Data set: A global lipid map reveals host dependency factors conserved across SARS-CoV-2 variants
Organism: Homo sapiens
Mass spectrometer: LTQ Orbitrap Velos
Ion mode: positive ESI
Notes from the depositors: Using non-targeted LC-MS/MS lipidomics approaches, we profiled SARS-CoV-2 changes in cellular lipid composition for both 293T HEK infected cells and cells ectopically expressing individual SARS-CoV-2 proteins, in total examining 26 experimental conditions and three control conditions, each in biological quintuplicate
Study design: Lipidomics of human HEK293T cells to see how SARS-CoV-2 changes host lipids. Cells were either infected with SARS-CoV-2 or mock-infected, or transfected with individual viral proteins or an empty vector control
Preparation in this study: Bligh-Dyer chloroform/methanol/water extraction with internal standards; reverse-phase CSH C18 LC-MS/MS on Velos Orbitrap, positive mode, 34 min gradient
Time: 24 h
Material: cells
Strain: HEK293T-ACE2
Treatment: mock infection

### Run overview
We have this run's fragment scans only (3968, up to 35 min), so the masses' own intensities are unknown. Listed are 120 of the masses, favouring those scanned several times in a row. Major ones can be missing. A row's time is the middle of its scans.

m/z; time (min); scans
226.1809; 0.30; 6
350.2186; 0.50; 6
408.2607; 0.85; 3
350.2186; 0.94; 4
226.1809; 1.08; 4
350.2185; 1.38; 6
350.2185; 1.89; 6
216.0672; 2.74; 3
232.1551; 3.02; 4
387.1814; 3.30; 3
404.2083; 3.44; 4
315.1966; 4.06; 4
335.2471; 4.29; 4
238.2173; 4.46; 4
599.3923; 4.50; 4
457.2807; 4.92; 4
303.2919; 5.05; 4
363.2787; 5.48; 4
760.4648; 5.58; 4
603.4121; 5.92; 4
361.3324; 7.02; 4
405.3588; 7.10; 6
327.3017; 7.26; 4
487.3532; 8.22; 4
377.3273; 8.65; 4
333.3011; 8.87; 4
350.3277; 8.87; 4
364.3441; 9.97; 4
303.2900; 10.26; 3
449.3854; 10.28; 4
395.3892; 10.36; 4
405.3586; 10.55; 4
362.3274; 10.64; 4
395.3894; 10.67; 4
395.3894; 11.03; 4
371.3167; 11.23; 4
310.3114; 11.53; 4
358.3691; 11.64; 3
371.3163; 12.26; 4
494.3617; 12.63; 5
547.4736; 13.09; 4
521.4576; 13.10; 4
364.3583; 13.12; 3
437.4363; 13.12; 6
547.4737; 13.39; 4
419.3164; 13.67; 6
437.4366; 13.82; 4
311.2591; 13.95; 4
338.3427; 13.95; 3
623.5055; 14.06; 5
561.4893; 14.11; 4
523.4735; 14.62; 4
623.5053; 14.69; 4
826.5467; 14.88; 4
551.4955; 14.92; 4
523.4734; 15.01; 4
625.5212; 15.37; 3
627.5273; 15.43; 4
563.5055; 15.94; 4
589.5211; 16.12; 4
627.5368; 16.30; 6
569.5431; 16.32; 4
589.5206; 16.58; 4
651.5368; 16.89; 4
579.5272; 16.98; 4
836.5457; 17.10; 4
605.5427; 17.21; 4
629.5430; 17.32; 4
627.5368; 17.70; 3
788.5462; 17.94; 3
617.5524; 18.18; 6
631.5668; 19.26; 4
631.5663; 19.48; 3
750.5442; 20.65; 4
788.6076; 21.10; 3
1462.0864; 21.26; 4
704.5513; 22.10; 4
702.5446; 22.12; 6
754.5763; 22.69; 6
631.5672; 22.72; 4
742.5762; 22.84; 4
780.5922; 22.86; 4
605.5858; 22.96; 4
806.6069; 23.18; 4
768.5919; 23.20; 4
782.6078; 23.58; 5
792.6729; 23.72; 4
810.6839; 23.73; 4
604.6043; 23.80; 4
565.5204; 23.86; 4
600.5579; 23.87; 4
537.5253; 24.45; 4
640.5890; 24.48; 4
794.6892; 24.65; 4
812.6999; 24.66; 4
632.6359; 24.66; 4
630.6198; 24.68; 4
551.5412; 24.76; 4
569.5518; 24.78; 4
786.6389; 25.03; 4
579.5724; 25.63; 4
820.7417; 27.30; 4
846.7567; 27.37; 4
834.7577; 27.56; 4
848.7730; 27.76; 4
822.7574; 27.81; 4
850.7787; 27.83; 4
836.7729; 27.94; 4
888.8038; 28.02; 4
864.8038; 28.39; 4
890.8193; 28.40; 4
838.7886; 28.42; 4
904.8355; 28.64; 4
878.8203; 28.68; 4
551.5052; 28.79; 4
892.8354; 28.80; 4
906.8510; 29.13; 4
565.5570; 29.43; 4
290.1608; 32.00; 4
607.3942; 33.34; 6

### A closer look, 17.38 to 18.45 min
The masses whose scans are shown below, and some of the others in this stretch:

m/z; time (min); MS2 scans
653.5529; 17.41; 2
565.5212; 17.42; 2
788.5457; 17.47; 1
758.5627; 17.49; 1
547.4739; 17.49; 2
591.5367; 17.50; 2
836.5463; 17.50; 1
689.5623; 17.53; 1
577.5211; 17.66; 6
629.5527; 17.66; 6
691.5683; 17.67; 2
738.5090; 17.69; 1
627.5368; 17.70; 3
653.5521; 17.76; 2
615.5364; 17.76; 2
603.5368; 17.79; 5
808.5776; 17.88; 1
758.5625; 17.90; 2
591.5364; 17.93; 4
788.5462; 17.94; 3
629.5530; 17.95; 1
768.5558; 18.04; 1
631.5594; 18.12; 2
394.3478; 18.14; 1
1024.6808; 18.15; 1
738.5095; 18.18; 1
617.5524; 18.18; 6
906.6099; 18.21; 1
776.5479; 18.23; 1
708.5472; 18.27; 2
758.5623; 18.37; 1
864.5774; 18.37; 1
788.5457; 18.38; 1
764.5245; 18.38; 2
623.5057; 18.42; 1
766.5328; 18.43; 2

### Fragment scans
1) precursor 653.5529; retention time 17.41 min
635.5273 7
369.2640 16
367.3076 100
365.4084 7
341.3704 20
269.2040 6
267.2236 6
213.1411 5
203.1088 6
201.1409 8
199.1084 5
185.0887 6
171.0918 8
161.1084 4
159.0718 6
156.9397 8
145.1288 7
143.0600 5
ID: Ion formula C43H73O4+; adduct and structure open. This scan alone may not settle the call. Some main peaks are unassigned, so the spectrum may be mixed.

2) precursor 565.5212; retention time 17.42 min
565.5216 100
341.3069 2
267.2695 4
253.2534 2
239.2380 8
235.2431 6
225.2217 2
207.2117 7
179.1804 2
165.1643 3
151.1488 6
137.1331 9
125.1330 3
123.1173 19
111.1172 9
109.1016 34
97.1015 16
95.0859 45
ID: Ion formula C36H69O4+; adduct and structure open. Confidence 1.00.
Annotated peaks:
- m/z 565.5216 C36H69O4+ precursor
- m/z 341.3069 C21H41O3+
- m/z 267.2695 C18H35O+
- m/z 253.2534 C17H33O+
- m/z 239.2380 C16H31O+
- m/z 235.2431 C17H31+
- m/z 225.2217 C15H29O+
- m/z 207.2117 C15H27+
- m/z 165.1643 C12H21+
- m/z 151.1488 C11H19+
- m/z 137.1331 C10H17+
- m/z 125.1330 C9H17+
- m/z 123.1173 C9H15+
- m/z 111.1172 C8H15+
- m/z 109.1016 C8H13+
- m/z 97.1015 C7H13+
- m/z 95.0859 C7H11+

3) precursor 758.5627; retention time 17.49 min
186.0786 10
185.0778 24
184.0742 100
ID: Tentatively the lipid PC 34:3 (C42H78NO8P, [M+H]+). The selected precursor is its M+2 isotope peak. Confidence 0.68.

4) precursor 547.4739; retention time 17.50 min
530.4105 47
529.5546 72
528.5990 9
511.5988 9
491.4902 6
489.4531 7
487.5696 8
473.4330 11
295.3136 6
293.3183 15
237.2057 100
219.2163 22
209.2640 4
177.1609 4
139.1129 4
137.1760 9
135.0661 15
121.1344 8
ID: Ion formula C35H63O4+; adduct and structure open. This scan alone may not settle the call. Some main peaks are unassigned, so the spectrum may be mixed.

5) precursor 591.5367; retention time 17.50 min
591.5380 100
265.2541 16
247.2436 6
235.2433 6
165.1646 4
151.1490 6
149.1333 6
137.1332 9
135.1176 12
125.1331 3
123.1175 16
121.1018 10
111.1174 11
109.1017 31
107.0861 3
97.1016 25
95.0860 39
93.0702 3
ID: Ion formula C38H71O4+; adduct and structure open. Confidence 1.00.
Annotated peaks:
- m/z 591.5380 C38H71O4+ precursor
- m/z 265.2541 C18H33O+
- m/z 247.2436 C18H31+
- m/z 235.2433 C17H31+
- m/z 165.1646 C12H21+
- m/z 151.1490 C11H19+
- m/z 149.1333 C11H17+
- m/z 137.1332 C10H17+
- m/z 135.1176 C10H15+
- m/z 125.1331 C9H17+
- m/z 123.1175 C9H15+
- m/z 121.1018 C9H13+
- m/z 111.1174 C8H15+
- m/z 109.1017 C8H13+
- m/z 107.0861 C8H11+
- m/z 97.1016 C7H13+
- m/z 95.0860 C7H11+
- m/z 93.0702 C7H9+

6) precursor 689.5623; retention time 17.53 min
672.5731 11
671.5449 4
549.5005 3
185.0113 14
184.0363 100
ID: Best ion formula, uncertain: C38H78N2O6P+. This scan alone may not settle the call.

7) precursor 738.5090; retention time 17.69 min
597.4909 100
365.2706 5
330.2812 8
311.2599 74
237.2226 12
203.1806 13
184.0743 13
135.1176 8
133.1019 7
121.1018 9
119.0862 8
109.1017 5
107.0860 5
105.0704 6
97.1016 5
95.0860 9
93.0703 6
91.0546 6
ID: Ion formula C41H73NO8P+; adduct and structure open. Confidence 1.00. Class: Glycerophospholipids.
Annotated peaks:
- m/z 597.4909 C39H65O4+
- m/z 365.2706 C22H37O4+
- m/z 330.2812 C22H36NO+
- m/z 311.2599 C19H35O3+
- m/z 237.2226 C16H29O+
- m/z 203.1806 C15H23+
- m/z 184.0743 C5H15NO4P+
- m/z 135.1176 C10H15+
- m/z 133.1019 C10H13+
- m/z 121.1018 C9H13+
- m/z 119.0862 C9H11+
- m/z 109.1017 C8H13+
- m/z 107.0860 C8H11+
- m/z 105.0704 C8H9+
- m/z 97.1016 C7H13+
- m/z 95.0860 C7H11+
- m/z 93.0703 C7H9+
- m/z 91.0546 C7H7+

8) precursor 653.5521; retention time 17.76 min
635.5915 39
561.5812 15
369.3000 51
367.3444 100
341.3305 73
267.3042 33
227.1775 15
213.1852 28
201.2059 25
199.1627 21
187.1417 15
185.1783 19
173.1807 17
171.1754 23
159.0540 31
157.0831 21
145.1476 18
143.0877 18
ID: Ion formula C43H73O4+; adduct and structure open. This scan alone may not settle the call. Some main peaks are unassigned, so the spectrum may be mixed.

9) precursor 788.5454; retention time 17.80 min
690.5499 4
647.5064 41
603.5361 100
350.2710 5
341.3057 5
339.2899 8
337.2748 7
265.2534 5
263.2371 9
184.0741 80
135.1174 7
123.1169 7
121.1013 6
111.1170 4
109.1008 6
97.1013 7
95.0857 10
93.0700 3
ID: phosphatidylserine; PS 36:2; C42H78NO10P; [M+H]+. Only the total of carbons and double bonds is known.
Annotated peaks:
- m/z 647.5064 C39H70NO4P+•
- m/z 603.5361 C39H71O4+
- m/z 350.2710 C21H36NO3+
- m/z 341.3057 C21H41O3+
- m/z 339.2899 C21H39O3+
- m/z 337.2748 C21H37O3+
- m/z 265.2534 C18H33O+
- m/z 263.2371 C18H31O+
- m/z 135.1174 C10H15+
- m/z 123.1169 C9H15+
- m/z 121.1013 C9H13+
- m/z 111.1170 C8H15+
- m/z 109.1008 C8H13+
- m/z 97.1013 C7H13+
- m/z 95.0857 C7H11+

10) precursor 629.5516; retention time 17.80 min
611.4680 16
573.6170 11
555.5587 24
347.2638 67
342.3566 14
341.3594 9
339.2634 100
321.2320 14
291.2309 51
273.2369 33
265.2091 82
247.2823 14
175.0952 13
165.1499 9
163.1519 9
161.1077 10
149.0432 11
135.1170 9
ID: Ion formula C41H73O4+; adduct and structure open. This scan alone may not settle the call. Some main peaks are unassigned, so the spectrum may be mixed.

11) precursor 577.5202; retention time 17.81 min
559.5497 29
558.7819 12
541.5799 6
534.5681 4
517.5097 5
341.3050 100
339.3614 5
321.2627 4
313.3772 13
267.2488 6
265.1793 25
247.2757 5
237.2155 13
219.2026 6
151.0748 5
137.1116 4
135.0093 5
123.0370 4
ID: Best ion formula, uncertain: C37H69O4+. Confidence 0.57.
Annotated peaks:
- m/z 341.3050 C21H41O3+

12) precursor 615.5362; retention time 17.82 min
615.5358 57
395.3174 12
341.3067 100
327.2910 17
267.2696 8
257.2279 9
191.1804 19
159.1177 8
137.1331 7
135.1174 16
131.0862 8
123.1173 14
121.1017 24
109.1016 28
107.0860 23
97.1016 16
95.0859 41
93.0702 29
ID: Best ion formula, uncertain: C40H71O4+. Confidence 0.87. Class: Glycerolipids.
Annotated peaks:
- m/z 615.5358 C40H71O4+ precursor
- m/z 395.3174 C24H43O4+
- m/z 341.3067 C21H41O3+
- m/z 327.2910 C20H39O3+
- m/z 267.2696 C18H35O+
- m/z 257.2279 C19H29+
- m/z 191.1804 C14H23+
- m/z 159.1177 C12H15+
- m/z 137.1331 C10H17+
- m/z 135.1174 C10H15+
- m/z 131.0862 C10H11+
- m/z 123.1173 C9H15+
- m/z 121.1017 C9H13+
- m/z 109.1016 C8H13+
- m/z 107.0860 C8H11+
- m/z 97.1016 C7H13+
- m/z 95.0859 C7H11+
- m/z 93.0702 C7H9+

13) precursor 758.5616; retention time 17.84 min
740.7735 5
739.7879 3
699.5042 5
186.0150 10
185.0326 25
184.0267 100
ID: Best ion formula, uncertain: C42H79NO8P+. The selected precursor is its M+2 isotope peak.

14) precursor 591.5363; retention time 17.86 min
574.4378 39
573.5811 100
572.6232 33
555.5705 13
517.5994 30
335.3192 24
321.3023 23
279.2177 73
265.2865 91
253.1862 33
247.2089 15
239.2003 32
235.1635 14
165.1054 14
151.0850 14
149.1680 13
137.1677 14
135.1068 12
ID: Best ion formula, uncertain: C38H71O4+. This scan alone may not settle the call. Some main peaks are unassigned, so the spectrum may be mixed.

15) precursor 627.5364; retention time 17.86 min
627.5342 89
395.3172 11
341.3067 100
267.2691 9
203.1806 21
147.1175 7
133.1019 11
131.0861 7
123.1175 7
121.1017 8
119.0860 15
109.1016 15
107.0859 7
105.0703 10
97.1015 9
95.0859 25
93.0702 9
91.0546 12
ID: Best ion formula, uncertain: C41H71O4+.
Annotated peaks:
- m/z 627.5342 C41H71O4+ precursor
- m/z 395.3172 C24H43O4+
- m/z 341.3067 C21H41O3+
- m/z 267.2691 C18H35O+
- m/z 203.1806 C15H23+
- m/z 147.1175 C11H15+
- m/z 133.1019 C10H13+
- m/z 131.0861 C10H11+
- m/z 123.1175 C9H15+
- m/z 121.1017 C9H13+
- m/z 119.0860 C9H11+
- m/z 109.1016 C8H13+
- m/z 107.0859 C8H11+
- m/z 105.0703 C8H9+
- m/z 97.1015 C7H13+
- m/z 95.0859 C7H11+
- m/z 93.0702 C7H9+
- m/z 91.0546 C7H7+

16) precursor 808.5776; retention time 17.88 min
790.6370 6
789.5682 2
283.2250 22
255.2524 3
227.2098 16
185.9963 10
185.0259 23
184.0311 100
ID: Best ion formula, uncertain: C46H81NO8P+. The selected precursor is its M+2 isotope peak. Confidence 0.52.

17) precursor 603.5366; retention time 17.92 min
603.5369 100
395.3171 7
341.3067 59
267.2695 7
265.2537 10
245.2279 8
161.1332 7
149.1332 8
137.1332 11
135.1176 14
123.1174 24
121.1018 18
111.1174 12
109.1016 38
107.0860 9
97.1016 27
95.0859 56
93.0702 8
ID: Ion formula C39H71O4+; adduct and structure open. Confidence 1.00.
Annotated peaks:
- m/z 603.5369 C39H71O4+ precursor
- m/z 395.3171 C24H43O4+
- m/z 341.3067 C21H41O3+
- m/z 267.2695 C18H35O+
- m/z 265.2537 C18H33O+
- m/z 245.2279 C18H29+
- m/z 161.1332 C12H17+
- m/z 149.1332 C11H17+
- m/z 137.1332 C10H17+
- m/z 135.1176 C10H15+
- m/z 123.1174 C9H15+
- m/z 121.1018 C9H13+
- m/z 111.1174 C8H15+
- m/z 109.1016 C8H13+
- m/z 107.0860 C8H11+
- m/z 97.1016 C7H13+
- m/z 95.0859 C7H11+
- m/z 93.0702 C7H9+

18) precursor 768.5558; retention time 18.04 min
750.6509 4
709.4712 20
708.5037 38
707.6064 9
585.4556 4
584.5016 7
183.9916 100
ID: Best ion formula, uncertain: C43H79NO8P+. This scan alone may not settle the call.

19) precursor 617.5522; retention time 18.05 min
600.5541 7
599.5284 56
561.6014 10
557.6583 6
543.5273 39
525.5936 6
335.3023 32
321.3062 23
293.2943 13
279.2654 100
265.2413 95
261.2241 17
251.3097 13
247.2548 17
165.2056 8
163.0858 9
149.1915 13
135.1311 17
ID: Best ion formula, uncertain: C40H73O4+. Some main peaks are unassigned, so the spectrum may be mixed.

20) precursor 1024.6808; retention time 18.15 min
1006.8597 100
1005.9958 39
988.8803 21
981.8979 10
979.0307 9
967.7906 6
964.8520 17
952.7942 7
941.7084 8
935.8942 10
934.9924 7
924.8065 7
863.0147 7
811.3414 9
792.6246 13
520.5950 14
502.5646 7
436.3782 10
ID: Best ion formula, uncertain: C52H98NO18+. This scan alone may not settle the call. Some main peaks are unassigned, so the spectrum may be mixed.

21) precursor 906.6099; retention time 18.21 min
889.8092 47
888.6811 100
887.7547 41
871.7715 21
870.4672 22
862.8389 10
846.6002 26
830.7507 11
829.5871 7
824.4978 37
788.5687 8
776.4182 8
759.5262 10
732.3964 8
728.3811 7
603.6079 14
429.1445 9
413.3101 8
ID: Best ion formula, uncertain: C47H89NO13P+. This scan alone may not settle the call. Some main peaks are unassigned, so the spectrum may be mixed.

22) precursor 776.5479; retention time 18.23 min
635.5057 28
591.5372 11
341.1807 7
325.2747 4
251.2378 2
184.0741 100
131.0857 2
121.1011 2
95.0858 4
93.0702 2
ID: Ion C41H79NO10P+, likely [M+H]+ of C41H78NO10P; structure open. Confidence 0.94.
Annotated peaks:
- m/z 591.5372 C38H71O4+
- m/z 184.0741 C5H15NO4P+

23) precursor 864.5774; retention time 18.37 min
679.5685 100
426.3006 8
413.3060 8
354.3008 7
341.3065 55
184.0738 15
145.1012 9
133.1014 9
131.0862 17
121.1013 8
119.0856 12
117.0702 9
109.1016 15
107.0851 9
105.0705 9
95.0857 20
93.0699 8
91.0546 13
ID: Fragments are those of a phosphatidylserine. Mass fits PS 42:6, C48H82NO10P, as [M+H]+.
Annotated peaks:
- m/z 354.3008 C21H40NO3+
- m/z 341.3065 C21H41O3+
- m/z 145.1012 C11H13+
- m/z 133.1014 C10H13+
- m/z 131.0862 C10H11+
- m/z 121.1013 C9H13+
- m/z 119.0856 C9H11+
- m/z 117.0702 C9H9+
- m/z 109.1016 C8H13+
- m/z 107.0851 C8H11+
- m/z 105.0705 C8H9+
- m/z 95.0857 C7H11+
- m/z 93.0699 C7H9+
- m/z 91.0546 C7H7+

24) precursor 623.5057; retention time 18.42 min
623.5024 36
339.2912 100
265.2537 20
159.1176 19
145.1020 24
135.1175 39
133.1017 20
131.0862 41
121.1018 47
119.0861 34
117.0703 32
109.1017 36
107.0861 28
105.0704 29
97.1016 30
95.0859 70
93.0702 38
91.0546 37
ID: Ion formula C41H67O4+; adduct and structure open. Confidence 0.96.
Annotated peaks:
- m/z 623.5024 C41H67O4+ precursor
- m/z 339.2912 C21H39O3+
- m/z 265.2537 C18H33O+
- m/z 159.1176 C12H15+
- m/z 145.1020 C11H13+
- m/z 135.1175 C10H15+
- m/z 133.1017 C10H13+
- m/z 131.0862 C10H11+
- m/z 121.1018 C9H13+
- m/z 119.0861 C9H11+
- m/z 117.0703 C9H9+
- m/z 109.1017 C8H13+
- m/z 107.0861 C8H11+
- m/z 105.0704 C8H9+
- m/z 97.1016 C7H13+
- m/z 95.0859 C7H11+
- m/z 93.0702 C7H9+
- m/z 91.0546 C7H7+

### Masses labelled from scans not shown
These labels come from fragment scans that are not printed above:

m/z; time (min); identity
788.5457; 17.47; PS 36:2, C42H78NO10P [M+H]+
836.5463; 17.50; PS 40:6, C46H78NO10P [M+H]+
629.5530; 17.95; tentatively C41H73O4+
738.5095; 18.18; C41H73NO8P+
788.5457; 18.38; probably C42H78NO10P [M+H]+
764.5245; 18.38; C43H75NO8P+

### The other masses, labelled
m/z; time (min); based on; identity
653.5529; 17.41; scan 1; probably C43H73O4+ (the spectrum may be mixed)
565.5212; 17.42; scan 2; C36H69O4+
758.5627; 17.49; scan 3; perhaps an isotope peak of C42H79NO8P+
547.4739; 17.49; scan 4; probably C35H63O4+ (the spectrum may be mixed)
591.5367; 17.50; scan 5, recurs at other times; C38H71O4+ (perhaps background, or a peak's tail)
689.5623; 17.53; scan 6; tentatively C38H78N2O6P+
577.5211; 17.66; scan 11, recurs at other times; tentatively C37H69O4+ (perhaps background, or a peak's tail)
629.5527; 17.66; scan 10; probably C41H73O4+ (the spectrum may be mixed)
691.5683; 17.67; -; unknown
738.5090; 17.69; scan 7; C41H73NO8P+
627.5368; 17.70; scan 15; tentatively C41H71O4+
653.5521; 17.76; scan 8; probably C43H73O4+ (the spectrum may be mixed)
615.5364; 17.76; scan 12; tentatively C40H71O4+
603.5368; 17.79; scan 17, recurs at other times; C39H71O4+ (perhaps background, or a peak's tail)
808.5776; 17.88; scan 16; perhaps an isotope peak of C46H81NO8P+
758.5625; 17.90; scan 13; perhaps an isotope peak of C42H79NO8P+
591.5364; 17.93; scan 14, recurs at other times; tentatively C38H71O4+ (the spectrum may be mixed) (perhaps background, or a peak's tail)
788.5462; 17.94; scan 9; PS 36:2, C42H78NO10P [M+H]+
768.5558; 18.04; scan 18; tentatively C43H79NO8P+
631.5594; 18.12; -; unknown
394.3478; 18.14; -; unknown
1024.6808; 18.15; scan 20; tentatively C52H98NO18+ (the spectrum may be mixed)
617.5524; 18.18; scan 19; tentatively C40H73O4+ (the spectrum may be mixed)
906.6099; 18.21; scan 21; tentatively C47H89NO13P+ (the spectrum may be mixed)
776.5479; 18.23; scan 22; probably C41H78NO10P [M+H]+
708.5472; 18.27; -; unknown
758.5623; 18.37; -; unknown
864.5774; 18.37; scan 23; PS 42:6, C48H82NO10P [M+H]+
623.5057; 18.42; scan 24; C41H67O4+
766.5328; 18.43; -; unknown